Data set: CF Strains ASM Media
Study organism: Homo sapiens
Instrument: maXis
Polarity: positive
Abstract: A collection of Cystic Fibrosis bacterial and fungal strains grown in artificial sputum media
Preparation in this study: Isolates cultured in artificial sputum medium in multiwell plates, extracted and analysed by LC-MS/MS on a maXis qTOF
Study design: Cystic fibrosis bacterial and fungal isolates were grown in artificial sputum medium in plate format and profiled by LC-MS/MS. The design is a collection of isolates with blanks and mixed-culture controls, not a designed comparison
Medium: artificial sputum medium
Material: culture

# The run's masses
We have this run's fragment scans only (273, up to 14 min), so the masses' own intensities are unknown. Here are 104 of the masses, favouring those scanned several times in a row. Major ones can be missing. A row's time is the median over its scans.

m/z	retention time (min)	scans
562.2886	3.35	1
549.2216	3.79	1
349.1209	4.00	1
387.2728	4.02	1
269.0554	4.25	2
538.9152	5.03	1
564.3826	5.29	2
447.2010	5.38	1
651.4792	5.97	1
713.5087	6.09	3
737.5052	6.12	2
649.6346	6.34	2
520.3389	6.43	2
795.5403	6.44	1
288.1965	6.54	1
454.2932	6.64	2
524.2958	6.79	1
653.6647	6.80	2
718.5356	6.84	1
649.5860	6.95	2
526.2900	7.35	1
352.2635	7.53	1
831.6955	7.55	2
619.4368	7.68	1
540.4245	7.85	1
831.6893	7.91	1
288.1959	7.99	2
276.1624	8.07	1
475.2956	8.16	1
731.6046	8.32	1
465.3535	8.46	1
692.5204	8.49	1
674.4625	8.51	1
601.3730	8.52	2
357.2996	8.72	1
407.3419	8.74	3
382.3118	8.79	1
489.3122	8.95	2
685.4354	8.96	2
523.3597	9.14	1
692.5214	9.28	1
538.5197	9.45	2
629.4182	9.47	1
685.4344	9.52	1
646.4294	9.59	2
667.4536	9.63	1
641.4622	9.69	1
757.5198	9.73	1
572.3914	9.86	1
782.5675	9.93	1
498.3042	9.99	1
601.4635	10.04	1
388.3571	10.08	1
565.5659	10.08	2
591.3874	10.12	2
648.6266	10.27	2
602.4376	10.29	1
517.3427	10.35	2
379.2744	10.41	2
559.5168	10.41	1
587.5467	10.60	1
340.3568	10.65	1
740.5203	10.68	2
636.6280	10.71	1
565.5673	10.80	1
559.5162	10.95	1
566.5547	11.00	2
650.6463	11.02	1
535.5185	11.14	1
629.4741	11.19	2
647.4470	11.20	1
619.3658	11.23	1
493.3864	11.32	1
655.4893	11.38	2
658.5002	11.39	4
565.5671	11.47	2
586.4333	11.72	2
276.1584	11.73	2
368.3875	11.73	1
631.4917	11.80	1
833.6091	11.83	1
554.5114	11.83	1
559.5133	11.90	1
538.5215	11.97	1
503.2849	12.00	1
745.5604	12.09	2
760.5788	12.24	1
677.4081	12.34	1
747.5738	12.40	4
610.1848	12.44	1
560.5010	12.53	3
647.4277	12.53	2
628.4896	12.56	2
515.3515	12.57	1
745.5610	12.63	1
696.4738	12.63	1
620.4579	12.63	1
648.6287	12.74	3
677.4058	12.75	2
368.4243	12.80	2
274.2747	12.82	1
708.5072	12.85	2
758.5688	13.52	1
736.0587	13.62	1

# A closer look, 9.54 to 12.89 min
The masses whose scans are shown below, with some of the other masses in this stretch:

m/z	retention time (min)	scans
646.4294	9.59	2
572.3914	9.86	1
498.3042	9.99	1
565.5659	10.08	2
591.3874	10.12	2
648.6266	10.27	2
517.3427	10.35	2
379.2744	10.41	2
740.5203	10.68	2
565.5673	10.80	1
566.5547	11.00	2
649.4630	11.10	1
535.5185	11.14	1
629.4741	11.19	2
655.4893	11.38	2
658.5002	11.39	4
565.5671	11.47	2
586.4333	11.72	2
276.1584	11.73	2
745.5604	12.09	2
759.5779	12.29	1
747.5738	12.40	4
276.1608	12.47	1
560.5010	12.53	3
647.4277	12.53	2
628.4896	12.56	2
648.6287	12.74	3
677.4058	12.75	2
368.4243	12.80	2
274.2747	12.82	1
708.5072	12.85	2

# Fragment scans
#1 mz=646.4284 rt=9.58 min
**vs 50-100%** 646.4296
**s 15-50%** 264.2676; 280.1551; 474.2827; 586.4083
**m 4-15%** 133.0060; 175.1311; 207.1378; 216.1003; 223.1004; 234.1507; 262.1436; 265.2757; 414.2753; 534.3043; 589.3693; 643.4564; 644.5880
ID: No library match. No confident formula. Losses from the precursor: C2H4O2 to 586.4083.

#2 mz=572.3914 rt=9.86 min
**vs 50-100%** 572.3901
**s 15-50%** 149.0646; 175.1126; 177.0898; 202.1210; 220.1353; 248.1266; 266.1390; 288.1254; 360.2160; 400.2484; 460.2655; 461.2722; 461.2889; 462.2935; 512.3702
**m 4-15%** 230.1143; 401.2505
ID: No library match. No confident formula. Losses from the precursor: C2H4O2 to 512.3702.

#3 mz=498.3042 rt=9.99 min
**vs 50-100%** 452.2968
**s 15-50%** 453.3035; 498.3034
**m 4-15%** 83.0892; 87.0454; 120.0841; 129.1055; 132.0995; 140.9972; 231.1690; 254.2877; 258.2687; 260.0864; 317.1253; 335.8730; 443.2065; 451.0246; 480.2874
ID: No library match. No confident formula. Losses from the precursor: CH2O2 to 452.2968. By mass alone: 87.0454 C4H7O2+.

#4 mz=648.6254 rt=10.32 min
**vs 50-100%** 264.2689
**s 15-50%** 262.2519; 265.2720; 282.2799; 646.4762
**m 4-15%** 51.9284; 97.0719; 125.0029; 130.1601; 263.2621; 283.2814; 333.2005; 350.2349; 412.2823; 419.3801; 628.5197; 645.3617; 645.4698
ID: Likely the lipid Cer 42:2;O2 (C42H81NO3, [M+H]+). (p = 0.75).
Annotated peaks: 282.2799: C18H36NO+; 264.2689: C18H34N+; 262.2519: C18H32N+; 130.1601: C8H20N+

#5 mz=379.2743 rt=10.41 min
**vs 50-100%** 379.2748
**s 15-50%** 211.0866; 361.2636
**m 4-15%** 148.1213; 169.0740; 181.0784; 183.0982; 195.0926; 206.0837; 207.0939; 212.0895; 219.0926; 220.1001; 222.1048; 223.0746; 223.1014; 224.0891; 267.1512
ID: Tentative composition C25H35N2O+. (p = 0.58).
Annotated peaks: 379.2748: precursor; 361.2636: C25H33N2+ (loss of H2O); 267.1512: C17H19N2O+; 211.0866: C13H11N2O+; 195.0926: C13H11N2+

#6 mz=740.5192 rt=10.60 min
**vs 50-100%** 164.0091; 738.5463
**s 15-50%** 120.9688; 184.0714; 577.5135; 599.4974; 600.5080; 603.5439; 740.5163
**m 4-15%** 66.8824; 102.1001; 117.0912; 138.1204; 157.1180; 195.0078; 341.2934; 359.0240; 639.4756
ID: Tentative composition C39H76NNaO8P+. This scan alone may not settle the call. (p = 0.74).
Annotated peaks: 740.5163: precursor; 599.4974: C37H68NaO4+; 164.0091: C2H8NNaO4P+; 120.9688: C2H2O4P+; 117.0912: C6H13O2+

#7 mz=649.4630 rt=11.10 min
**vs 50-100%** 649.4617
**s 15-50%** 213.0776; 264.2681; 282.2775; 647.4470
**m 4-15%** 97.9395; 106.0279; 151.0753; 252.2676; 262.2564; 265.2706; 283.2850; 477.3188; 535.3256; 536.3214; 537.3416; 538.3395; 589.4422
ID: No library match. No confident formula. Losses from the precursor: C2H4O2 to 589.4422.

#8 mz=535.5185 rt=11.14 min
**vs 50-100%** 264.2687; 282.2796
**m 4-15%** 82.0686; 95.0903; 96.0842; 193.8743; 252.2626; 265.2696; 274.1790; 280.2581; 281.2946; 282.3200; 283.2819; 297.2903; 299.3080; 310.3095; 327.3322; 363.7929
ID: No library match. Tentative formulas, best first: C34H67N2O2+, score 0.28.

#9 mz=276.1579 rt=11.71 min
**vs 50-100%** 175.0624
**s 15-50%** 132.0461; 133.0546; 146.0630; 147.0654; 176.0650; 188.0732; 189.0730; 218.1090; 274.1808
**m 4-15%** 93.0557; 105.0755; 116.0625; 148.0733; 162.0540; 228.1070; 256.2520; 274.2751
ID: Tentative composition C16H22NO3+. Some main peaks are unassigned, so the spectrum may be mixed.

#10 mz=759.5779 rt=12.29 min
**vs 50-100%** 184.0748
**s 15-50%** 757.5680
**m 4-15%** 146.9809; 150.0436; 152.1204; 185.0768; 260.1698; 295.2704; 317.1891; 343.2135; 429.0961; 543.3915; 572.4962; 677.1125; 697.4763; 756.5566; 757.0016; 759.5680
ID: Tentatively the lipid SM 40:6;O2 (C45H81N2O6P, [M+H-H2O]+). (p = 0.58).
Annotated peaks: 543.3915: C29H56N2O5P+; 343.2135: C17H32N2O3P+

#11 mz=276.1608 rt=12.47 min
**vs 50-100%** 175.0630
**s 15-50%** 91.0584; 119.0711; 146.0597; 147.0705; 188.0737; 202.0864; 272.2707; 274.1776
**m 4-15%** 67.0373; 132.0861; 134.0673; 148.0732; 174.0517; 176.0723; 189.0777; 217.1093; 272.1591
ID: Likely formula C16H21NO3 ([M+H]+, ion C16H22NO3+). Some main peaks are unassigned, so the spectrum may be mixed.

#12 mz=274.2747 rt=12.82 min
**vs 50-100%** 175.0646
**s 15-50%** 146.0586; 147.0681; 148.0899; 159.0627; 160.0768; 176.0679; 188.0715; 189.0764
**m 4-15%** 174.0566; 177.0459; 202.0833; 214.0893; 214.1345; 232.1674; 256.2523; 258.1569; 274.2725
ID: Tentative composition C16H36NO2+. Some main peaks are unassigned, so the spectrum may be mixed.

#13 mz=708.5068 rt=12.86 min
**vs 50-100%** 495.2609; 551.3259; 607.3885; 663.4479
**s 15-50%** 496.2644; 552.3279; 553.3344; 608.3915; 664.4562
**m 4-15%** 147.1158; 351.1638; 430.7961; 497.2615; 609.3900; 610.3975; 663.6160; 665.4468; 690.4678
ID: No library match. Tentative formulas, best first: C40H70NO9+, score 0.18. Losses from the precursor: C2H7N to 663.4479.

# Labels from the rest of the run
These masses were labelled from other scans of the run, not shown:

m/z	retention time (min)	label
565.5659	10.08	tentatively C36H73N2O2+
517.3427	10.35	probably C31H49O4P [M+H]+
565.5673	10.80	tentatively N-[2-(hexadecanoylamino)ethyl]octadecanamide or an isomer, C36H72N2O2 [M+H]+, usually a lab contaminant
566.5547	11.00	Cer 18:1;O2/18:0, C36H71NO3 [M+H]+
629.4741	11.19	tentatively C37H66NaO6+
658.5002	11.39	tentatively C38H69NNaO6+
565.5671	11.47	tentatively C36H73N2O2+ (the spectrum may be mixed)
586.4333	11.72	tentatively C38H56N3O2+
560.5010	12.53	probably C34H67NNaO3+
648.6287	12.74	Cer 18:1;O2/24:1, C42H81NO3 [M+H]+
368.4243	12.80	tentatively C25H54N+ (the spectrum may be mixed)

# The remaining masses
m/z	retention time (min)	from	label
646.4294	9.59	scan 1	no label
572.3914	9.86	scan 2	no label
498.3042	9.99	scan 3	no label
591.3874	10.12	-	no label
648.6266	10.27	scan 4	likely Cer 42:2;O2, C42H81NO3 [M+H]+
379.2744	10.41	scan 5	tentatively C25H35N2O+
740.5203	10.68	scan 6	tentatively C39H76NNaO8P+
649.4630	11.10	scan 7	no label
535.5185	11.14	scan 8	no label
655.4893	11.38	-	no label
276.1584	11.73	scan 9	tentatively C16H22NO3+ (the spectrum may be mixed)
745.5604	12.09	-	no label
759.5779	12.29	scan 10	tentatively SM 40:6;O2, C45H81N2O6P [M+H-H2O]+
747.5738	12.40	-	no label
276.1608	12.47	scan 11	probably C16H21NO3 [M+H]+ (the spectrum may be mixed)
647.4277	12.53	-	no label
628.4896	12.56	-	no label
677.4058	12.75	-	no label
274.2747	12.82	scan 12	tentatively C16H36NO2+ (the spectrum may be mixed)
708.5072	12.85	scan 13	no label